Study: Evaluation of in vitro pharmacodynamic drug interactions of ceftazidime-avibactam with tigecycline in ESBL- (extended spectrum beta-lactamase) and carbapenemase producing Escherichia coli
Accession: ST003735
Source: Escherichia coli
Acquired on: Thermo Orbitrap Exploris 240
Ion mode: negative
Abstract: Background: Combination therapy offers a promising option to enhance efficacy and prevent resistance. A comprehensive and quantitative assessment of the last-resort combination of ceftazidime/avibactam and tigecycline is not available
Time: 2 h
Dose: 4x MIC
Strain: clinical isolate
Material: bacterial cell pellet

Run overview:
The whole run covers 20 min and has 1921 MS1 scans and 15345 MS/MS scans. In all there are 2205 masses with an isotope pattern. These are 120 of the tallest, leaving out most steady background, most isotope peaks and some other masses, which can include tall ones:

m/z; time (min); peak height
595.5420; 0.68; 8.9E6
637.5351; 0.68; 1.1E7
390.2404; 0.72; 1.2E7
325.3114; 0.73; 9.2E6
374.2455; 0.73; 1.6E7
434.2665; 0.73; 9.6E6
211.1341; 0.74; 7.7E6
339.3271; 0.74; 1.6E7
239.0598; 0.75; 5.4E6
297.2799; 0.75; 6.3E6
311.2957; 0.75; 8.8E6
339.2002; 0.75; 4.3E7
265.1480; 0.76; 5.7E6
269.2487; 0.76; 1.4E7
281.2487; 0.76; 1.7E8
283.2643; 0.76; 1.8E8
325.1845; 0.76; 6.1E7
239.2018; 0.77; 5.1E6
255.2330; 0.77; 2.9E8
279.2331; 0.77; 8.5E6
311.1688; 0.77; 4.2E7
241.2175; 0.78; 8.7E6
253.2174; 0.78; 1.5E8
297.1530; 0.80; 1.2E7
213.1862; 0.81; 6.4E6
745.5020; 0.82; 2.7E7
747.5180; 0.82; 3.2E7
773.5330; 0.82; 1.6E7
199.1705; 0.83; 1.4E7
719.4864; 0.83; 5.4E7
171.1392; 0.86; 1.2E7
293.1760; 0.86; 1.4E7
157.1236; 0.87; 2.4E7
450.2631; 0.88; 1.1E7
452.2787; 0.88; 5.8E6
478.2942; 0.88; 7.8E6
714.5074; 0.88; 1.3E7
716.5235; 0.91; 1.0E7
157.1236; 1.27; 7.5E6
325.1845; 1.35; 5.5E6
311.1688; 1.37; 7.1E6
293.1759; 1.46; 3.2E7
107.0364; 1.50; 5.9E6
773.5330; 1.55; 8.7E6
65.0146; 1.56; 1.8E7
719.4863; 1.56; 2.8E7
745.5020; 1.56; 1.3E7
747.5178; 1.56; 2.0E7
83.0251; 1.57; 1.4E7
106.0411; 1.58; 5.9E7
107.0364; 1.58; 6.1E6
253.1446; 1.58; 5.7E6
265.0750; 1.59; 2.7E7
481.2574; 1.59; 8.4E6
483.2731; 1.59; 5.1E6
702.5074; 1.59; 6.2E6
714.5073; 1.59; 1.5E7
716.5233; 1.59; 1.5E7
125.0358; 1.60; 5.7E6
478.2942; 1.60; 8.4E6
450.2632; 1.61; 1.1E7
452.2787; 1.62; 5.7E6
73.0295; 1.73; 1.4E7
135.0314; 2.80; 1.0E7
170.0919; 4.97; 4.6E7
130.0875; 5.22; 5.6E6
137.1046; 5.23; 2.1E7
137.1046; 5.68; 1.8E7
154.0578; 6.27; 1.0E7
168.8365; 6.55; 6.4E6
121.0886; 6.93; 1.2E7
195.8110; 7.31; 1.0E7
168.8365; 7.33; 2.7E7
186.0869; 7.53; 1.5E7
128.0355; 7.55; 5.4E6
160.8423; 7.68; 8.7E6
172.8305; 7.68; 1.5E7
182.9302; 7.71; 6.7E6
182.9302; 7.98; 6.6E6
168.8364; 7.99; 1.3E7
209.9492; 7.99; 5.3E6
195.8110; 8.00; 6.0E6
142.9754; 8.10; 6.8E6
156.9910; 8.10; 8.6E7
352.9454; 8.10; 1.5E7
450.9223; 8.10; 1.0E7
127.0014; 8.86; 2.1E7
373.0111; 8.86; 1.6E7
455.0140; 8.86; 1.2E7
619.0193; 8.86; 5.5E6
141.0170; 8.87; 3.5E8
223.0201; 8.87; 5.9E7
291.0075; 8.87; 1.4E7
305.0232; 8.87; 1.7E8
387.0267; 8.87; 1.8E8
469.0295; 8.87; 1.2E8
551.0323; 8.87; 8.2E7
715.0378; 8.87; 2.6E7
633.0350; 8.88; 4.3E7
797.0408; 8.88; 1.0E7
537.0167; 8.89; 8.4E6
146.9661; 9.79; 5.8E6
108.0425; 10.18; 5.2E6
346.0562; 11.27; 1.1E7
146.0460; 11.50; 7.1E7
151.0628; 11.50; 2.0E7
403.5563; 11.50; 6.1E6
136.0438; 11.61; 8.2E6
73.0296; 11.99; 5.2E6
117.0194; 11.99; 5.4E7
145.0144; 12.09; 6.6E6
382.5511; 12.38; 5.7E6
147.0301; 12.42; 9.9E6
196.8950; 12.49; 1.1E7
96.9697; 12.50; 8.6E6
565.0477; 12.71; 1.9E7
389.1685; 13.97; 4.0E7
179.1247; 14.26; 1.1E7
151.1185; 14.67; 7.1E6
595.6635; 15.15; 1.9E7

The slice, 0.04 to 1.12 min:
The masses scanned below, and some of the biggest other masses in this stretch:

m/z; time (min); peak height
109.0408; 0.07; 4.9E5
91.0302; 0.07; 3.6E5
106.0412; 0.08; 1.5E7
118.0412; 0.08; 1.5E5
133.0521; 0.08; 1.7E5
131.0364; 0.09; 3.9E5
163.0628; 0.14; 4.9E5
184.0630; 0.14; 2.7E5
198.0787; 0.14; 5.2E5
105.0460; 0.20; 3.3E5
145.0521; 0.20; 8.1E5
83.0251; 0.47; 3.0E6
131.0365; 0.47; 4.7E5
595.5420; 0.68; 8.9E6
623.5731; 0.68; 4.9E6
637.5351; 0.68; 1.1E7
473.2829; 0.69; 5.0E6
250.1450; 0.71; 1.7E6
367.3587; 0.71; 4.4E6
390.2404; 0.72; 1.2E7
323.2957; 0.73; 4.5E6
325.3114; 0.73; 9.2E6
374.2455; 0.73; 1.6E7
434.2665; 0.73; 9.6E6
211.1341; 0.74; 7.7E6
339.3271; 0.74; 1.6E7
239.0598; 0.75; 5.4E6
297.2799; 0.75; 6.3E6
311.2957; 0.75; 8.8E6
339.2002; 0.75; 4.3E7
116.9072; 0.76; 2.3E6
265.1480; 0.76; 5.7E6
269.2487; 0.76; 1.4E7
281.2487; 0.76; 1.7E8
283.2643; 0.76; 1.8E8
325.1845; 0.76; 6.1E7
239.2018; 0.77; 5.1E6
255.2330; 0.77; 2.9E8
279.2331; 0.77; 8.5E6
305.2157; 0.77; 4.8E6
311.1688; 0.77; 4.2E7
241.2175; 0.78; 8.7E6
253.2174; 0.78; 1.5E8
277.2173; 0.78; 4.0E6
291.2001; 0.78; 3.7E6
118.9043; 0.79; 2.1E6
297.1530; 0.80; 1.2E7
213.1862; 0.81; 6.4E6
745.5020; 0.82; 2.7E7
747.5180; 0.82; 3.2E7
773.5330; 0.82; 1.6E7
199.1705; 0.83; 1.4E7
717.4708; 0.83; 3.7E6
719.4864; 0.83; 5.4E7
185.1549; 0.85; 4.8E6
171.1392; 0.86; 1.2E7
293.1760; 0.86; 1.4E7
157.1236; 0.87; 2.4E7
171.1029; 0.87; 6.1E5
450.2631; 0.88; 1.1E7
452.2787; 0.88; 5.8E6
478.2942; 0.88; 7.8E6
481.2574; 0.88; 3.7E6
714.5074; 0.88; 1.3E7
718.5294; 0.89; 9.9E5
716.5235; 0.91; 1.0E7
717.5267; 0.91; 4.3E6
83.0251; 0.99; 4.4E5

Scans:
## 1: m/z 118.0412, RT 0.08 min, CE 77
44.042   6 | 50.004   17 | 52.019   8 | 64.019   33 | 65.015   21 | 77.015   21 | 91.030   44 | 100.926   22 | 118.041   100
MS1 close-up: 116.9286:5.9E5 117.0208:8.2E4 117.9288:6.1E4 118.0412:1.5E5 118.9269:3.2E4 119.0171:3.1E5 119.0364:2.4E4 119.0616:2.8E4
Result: Likely formula C6H5N3 ([M-H]-, ion C6H4N3-). (p = 0.98).
Assigned peaks: 118.041: C6H4N3- precursor; 91.030: C5H3N2- loss of HCN; 77.015: C4HN2- loss of C2H3N; 65.015: C3HN2- loss of C3H3N; 64.019: C4H2N- loss of C2H2N2; 52.019: C3H2N- loss of C3H2N2; 50.004: C3N- loss of C3H4N2
Structure candidates for C6H5N3 [M-H]-, most likely first: 5H-pyrrolo[2,3-b]pyrazine, c1cnc2[nH]ccc2n1, p=0.07; propane-1,1,3-tricarbonitrile, N#CCCC(C#N)C#N, p=0.05; Pyrazolopyrimidine, c1cnc2ccnn2c1, p=0.03; none of these, p=0.85

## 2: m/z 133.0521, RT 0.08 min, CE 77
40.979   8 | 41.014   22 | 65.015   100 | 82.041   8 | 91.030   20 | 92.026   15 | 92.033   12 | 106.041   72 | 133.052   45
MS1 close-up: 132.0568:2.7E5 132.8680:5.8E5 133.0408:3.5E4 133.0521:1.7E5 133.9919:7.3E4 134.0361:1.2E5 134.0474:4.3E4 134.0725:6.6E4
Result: The ion is C6H5N4-. (p = 1.00).
Assigned peaks: 133.052: C6H5N4- precursor; 106.041: C5H4N3- loss of HCN; 92.026: C4H2N3- loss of C2H3N; 91.030: C5H3N2- loss of CH2N2; 65.015: C3HN2- loss of C3H4N2

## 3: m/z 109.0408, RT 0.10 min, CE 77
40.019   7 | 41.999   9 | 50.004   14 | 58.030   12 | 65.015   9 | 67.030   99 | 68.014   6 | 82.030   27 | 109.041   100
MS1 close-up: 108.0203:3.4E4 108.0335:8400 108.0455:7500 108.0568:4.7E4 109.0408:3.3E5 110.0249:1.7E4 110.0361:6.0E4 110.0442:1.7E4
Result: Likely formula C5H6N2O ([M-H]-, ion C5H5N2O-). (p = 0.99).
Assigned peaks: 109.041: C5H5N2O- precursor; 82.030: C4H4NO- loss of HCN; 68.014: C3H2NO- loss of C2H3N; 67.030: C3H3N2- loss of C2H2O; 65.015: C3HN2- loss of C2H4O; 50.004: C3N- loss of C2H5NO; 41.999: CNO- loss of C4H5N; 40.019: C2H2N- loss of C3H3NO
Structure candidates for C5H6N2O [M-H]-, most likely first: N-[(Z)-2-cyanoethenyl]acetamide, CC(=O)NC=CC#N, p=0.31; N-(1-cyanoethenyl)acetamide, C=C(C#N)NC(C)=O, p=0.08; none of these, p=0.61

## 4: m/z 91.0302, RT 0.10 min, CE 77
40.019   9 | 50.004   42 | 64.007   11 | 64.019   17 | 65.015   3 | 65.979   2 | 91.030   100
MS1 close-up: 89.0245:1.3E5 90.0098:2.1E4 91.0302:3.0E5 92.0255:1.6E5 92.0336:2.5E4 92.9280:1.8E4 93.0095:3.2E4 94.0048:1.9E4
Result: The ion is C5H3N2-. (p = 1.00).
Assigned peaks: 91.030: C5H3N2- precursor; 65.015: C3HN2- loss of C2H2; 64.019: C4H2N- loss of HCN; 64.007: C3N2-•; 50.004: C3N- loss of C2H3N

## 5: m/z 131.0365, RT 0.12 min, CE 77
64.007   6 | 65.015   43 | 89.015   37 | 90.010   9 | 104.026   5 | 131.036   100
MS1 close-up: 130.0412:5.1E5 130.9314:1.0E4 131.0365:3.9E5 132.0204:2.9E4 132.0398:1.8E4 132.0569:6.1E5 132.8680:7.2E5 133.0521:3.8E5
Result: The ion is C6H3N4-. (p = 1.00). Class: Organonitrogen compounds.
Assigned peaks: 131.036: C6H3N4- precursor; 90.010: C4N3- loss of C2H3N; 65.015: C3HN2- loss of C3H2N2; 64.007: C3N2-•

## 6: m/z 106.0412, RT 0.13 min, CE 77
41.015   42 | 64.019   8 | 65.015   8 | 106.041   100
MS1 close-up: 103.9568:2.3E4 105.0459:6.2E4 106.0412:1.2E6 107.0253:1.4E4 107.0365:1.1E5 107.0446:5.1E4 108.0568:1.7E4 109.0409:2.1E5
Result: Likely formula C5H5N3 ([M-H]-, ion C5H4N3-). (p = 0.90).
Assigned peaks: 106.041: C5H4N3- precursor; 65.015: C3HN2- loss of C2H3N; 64.019: C4H2N- loss of CH2N2
Structure candidates for C5H5N3 [M-H]-, most likely first: 5-ethynyl-1H-imidazol-2-amine, C#Cc1cnc(N)[nH]1, p=0.06; CC(CC#N)=NC#N (in silico), p=0.04; none of these, p=0.90

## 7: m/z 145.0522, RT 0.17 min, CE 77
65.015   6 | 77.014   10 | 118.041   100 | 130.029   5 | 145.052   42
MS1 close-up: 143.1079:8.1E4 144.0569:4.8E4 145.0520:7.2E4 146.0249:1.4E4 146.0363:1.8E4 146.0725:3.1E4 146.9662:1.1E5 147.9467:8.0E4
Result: The ion is C7H5N4-. (p = 1.00).
Assigned peaks: 145.052: C7H5N4- precursor; 118.041: C6H4N3- loss of HCN; 77.014: C4HN2- loss of C3H4N2; 65.015: C3HN2- loss of C4H4N2

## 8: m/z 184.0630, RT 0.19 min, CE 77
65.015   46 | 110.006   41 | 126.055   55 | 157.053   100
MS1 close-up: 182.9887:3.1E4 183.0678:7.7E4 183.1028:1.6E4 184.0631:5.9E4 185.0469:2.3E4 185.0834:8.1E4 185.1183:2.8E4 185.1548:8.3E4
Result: Likely formula C9H7N5 ([M-H]-, ion C9H6N5-). (p = 0.92).
Assigned peaks: 157.053: C8H5N4- loss of HCN; 65.015: C3HN2-
Structure candidates for C9H7N5 [M-H]-, most likely first: [1,3,5]triazino[1,2-a]benzimidazol-2-amine, Nc1ncn2c(n1)nc1ccccc12, p=0.07; N#CC(C#N)N=Nc1ccc(N)cc1 (in silico), p=0.03; 3H-imidazo[4,5-h]quinazolin-6-amine, Nc1ncnc2c1ccc1[nH]cnc12, p=0.03; none of these, p=0.87

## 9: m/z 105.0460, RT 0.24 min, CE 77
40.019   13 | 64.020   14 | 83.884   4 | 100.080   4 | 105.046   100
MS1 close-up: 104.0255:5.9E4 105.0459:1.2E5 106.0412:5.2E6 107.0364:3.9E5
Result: The ion is C6H5N2-. (p = 0.98).
Assigned peaks: 105.046: C6H5N2- precursor; 64.020: C4H2N- loss of C2H3N; 40.019: C2H2N- loss of C4H3N

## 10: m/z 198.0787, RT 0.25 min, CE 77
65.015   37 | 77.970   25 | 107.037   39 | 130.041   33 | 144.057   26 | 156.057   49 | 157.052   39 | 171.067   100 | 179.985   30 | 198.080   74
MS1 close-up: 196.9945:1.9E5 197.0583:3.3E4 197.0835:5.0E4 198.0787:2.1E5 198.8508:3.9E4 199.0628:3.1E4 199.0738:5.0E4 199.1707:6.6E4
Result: Likely formula C10H9N5 ([M-H]-, ion C10H8N5-). (p = 0.90).
Assigned peaks: 198.080: C10H8N5- precursor; 171.067: C9H7N4- loss of HCN; 157.052: C8H5N4- loss of C2H3N; 156.057: C9H6N3- loss of CH2N2; 144.057: C8H6N3- loss of C2H2N2; 130.041: C7H4N3- loss of C3H4N2; 107.037: C4H3N4- loss of C6H5N; 65.015: C3HN2-

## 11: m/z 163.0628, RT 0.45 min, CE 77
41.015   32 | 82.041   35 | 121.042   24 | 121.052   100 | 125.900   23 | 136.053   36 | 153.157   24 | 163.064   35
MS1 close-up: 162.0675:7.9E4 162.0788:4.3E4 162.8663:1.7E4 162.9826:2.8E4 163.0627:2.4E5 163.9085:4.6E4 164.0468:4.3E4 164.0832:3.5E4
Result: Likely formula C7H8N4O ([M-H]-, ion C7H7N4O-). (p = 0.97).
Assigned peaks: 163.064: C7H7N4O- precursor; 121.052: C5H5N4- loss of C2H2O; 121.042: C6H5N2O- loss of CH2N2; 82.041: C3H4N3- loss of C4H3NO
Structure candidates for C7H8N4O [M-H]-, most likely first: 2,5-dimethyl-1H-[1,2,4]triazolo[1,5-a]pyrimidin-7-one, Cc1cc(=O)n2[nH]c(C)nc2n1, p=0.10; 2-amino-5-methyl-6H-pyrazolo[1,5-a]pyrimidin-7-one, CC1=Nc2cc(N)nn2C(=O)C1, p=0.04; none of these, p=0.86

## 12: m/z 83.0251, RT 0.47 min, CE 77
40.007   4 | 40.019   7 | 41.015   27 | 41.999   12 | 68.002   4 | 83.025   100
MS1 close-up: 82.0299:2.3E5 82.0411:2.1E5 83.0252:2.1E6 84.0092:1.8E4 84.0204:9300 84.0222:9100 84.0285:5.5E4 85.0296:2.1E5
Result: The ion is C3H3N2O-. (p = 1.00).
Assigned peaks: 83.025: C3H3N2O- precursor; 68.002: C2N2O-•; 41.999: CNO- loss of C2H3N; 40.019: C2H2N- loss of HNCO

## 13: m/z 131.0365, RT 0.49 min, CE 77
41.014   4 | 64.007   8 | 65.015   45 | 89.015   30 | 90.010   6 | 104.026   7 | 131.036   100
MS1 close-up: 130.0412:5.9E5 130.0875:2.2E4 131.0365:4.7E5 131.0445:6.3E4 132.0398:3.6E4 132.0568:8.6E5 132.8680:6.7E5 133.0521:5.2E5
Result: The ion is C6H3N4-. (p = 1.00). Class: Organonitrogen compounds.
Assigned peaks: 131.036: C6H3N4- precursor; 90.010: C4N3- loss of C2H3N; 65.015: C3HN2- loss of C3H2N2; 64.007: C3N2-•

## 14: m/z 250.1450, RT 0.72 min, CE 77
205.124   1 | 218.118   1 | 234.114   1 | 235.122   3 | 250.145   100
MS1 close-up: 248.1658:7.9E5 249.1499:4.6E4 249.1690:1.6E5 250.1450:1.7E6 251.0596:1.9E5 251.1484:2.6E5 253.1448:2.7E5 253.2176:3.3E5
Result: The ion is C14H20NO3-. (p = 1.00).
Assigned peaks: 250.145: C14H20NO3- precursor; 235.122: C13H17NO3-•; 234.114: C13H16NO3- loss of CH4; 205.124: C13H17O2- loss of CH3NO

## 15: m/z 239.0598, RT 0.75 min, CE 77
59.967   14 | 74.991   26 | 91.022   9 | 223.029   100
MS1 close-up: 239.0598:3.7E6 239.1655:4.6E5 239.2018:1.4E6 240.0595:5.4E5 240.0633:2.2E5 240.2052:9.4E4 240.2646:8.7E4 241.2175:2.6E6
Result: C8H15O6S- fits the precursor's mass; [M-H]- of C8H16O6S. Structure not assigned.
Assigned peaks: 223.029: C7H11O6S- loss of CH4; 91.022: C3H7OS-; 74.991: C2H3OS-

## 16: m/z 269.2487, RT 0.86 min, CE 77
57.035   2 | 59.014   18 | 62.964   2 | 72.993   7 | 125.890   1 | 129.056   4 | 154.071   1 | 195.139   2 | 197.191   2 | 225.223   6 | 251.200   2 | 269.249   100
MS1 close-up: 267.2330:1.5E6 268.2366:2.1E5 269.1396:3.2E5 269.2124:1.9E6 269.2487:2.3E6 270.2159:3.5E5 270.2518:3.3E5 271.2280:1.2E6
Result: The ion is C17H33O2-. (p = 1.00). Class: Fatty Acyls. Possibly formed in the source.
Assigned peaks: 269.249: C17H33O2- precursor; 225.223: C15H29O- loss of C2H4O; 197.191: C13H25O- loss of C4H8O; 59.014: C2H3O2-; 57.035: C3H5O-

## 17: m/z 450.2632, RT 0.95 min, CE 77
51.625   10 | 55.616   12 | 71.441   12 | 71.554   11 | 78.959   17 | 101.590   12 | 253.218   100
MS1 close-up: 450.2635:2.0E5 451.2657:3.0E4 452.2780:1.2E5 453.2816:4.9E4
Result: The ion is C21H41NO7P-. (p = 0.99). Class: Glycerophospholipids. Possibly formed in the source.
Assigned peaks: 253.218: C16H29O2-; 78.959: O3P-

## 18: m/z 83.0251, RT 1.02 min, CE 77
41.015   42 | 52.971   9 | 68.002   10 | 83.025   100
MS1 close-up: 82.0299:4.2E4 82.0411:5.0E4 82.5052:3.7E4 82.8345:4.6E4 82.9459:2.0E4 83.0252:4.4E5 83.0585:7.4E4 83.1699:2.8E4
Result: Likely formula C3H4N2O ([M-H]-, ion C3H3N2O-). (p = 0.78).
Assigned peaks: 83.025: C3H3N2O- precursor; 68.002: C2N2O-•
Structure candidates for C3H4N2O [M-H]-, most likely first: 1,3-Dihydroimidazol-2-one, O=c1[nH]cc[nH]1, p=0.28; Cyanoacetamide, N#CCC(N)=O, p=0.04; none of these, p=0.68

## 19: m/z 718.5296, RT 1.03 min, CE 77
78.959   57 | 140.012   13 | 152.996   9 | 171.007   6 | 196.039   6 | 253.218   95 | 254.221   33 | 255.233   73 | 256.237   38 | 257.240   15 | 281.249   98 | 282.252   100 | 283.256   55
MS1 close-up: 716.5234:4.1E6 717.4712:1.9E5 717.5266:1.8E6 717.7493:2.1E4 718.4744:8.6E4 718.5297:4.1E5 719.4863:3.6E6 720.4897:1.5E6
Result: Tentative composition C39H75NO8P-. What was isolated is the M+2 isotope of that ion. (p = 0.58)

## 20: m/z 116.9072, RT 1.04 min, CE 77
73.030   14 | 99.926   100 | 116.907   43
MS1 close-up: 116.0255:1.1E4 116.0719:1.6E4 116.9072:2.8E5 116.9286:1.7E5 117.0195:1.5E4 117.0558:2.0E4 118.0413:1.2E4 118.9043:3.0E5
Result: The ion is CCl3-.

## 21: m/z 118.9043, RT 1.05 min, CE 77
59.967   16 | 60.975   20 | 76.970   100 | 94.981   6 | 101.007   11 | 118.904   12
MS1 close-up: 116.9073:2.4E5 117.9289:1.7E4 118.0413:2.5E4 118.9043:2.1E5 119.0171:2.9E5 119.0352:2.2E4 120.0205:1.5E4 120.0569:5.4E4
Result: Likely inorganic or metal-containing ion. (p = 0.80) The spectrum may be mixed.

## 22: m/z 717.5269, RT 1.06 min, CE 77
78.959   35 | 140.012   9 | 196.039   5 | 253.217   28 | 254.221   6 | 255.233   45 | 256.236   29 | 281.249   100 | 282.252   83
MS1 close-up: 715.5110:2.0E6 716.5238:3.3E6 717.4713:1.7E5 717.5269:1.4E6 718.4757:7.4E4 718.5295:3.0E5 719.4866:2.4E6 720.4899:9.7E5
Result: Likely the lipid PE 34:1 (C39H76NO8P, [M-H]-). What was isolated is the M+1 isotope of that ion. (p = 0.79)

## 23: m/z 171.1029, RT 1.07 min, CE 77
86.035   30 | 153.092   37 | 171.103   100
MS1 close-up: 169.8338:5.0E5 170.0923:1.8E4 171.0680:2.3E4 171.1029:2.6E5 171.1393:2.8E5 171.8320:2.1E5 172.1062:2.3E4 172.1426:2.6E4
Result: Likely formula C9H16O3 ([M-H]-, ion C9H15O3-). This scan alone may not settle the call. (p = 0.75) The spectrum may be mixed.
Assigned peaks: 171.103: C9H15O3- precursor; 153.092: C9H13O2- loss of H2O
Structure candidates for C9H16O3 [M-H]-, most likely first: Hexacyclonate, O=C(O)CC1(CO)CCCCC1, p=0.26; 4,5-dihydroxy-2,2,3,3-tetramethylcyclopentan-1-one, CC1(C)C(=O)C(O)C(O)C1(C)C, p=0.05; CC1(C)CC2CC(O)OC2C1O, p=0.04; none of these, p=0.65

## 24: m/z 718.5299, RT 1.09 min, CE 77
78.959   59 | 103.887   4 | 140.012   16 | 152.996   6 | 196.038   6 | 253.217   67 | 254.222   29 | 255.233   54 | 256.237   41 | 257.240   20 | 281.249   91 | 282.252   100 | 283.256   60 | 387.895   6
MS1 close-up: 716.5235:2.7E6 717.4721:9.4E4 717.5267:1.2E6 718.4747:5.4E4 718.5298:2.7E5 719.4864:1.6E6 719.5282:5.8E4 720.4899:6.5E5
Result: The ion is C39H75NO8P-. (p = 0.95) Class: Glycerophospholipids. What was isolated is the M+2 isotope of that ion.

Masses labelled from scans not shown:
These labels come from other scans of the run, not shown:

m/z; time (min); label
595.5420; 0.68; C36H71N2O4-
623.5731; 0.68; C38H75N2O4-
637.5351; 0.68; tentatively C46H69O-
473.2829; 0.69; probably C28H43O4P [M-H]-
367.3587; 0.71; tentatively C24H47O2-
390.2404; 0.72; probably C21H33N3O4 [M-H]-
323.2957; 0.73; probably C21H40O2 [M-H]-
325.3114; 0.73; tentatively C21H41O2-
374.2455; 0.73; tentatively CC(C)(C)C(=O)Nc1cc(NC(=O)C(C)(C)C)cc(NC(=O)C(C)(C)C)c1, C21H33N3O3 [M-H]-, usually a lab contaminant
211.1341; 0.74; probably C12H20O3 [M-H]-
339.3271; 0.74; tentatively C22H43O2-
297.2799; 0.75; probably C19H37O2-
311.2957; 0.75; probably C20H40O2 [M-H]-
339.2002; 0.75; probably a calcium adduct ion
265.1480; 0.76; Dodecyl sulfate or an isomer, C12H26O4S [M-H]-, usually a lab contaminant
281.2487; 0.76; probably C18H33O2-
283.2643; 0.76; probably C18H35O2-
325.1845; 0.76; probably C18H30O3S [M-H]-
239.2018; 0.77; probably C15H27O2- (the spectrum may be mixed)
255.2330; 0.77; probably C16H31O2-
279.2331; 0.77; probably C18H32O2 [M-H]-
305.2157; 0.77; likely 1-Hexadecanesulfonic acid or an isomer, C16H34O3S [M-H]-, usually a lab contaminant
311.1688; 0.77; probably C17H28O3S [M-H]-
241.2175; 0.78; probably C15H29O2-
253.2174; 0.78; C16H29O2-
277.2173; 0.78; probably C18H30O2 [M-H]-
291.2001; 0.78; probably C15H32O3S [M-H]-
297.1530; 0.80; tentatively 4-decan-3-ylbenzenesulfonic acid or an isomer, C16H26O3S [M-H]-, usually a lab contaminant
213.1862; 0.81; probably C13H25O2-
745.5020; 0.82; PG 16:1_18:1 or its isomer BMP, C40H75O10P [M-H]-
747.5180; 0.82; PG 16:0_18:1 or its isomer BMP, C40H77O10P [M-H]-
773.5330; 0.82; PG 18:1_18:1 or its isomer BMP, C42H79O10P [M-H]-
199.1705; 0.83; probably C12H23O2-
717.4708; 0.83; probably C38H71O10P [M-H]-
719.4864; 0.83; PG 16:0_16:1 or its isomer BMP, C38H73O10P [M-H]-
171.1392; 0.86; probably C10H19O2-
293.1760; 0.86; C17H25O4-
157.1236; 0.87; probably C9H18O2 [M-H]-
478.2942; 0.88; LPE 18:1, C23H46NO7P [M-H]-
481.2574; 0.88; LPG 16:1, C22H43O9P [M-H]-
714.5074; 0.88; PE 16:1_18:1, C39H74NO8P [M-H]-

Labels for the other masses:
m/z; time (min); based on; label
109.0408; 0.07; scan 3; probably C5H6N2O [M-H]-
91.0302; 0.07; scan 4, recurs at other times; C5H3N2- (perhaps background, or a peak's tail)
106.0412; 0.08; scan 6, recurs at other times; probably C5H5N3 [M-H]- (perhaps background, or a peak's tail)
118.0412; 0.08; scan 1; probably C6H5N3 [M-H]-
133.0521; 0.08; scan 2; C6H5N4-
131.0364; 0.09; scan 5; C6H3N4-
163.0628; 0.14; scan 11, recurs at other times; probably C7H8N4O [M-H]- (perhaps background, or a peak's tail)
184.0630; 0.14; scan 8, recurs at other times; probably C9H7N5 [M-H]- (perhaps background, or a peak's tail)
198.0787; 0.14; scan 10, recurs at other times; probably C10H9N5 [M-H]- (perhaps background, or a peak's tail)
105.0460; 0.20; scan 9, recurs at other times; C6H5N2- (perhaps background, or a peak's tail)
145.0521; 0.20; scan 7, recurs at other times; C7H5N4- (perhaps background, or a peak's tail)
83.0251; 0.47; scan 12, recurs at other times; C3H3N2O- (perhaps background, or a peak's tail)
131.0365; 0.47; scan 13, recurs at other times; C6H3N4- (perhaps background, or a peak's tail)
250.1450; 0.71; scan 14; C14H20NO3-
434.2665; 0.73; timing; probably [M+CH3COO]- of the molecule that gives 374.2455 (C21H33N3O3), usually a lab contaminant
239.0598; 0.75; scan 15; probably C8H16O6S [M-H]-
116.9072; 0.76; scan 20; probably CCl3-
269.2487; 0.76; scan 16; C17H33O2-
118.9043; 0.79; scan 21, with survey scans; probably an isotope peak of 116.9072
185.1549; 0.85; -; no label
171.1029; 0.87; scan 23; probably C9H16O3 [M-H]- (the spectrum may be mixed)
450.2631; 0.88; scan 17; C21H41NO7P-
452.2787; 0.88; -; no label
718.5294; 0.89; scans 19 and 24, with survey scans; probably an isotope peak of 716.5235
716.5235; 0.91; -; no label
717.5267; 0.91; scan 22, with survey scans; probably an isotope peak of 716.5235
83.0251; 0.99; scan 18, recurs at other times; probably C3H4N2O [M-H]- (perhaps background, or a peak's tail)

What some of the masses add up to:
- At 0.73 min, 2 masses probably come from one molecule, tentatively CC(C)(C)C(=O)Nc1cc(NC(=O)C(C)(C)C)cc(NC(=O)C(C)(C)C)c1 (C21H33N3O3), usually a lab contaminant: 374.2455 [M-H]- and 434.2665 [M+CH3COO]-.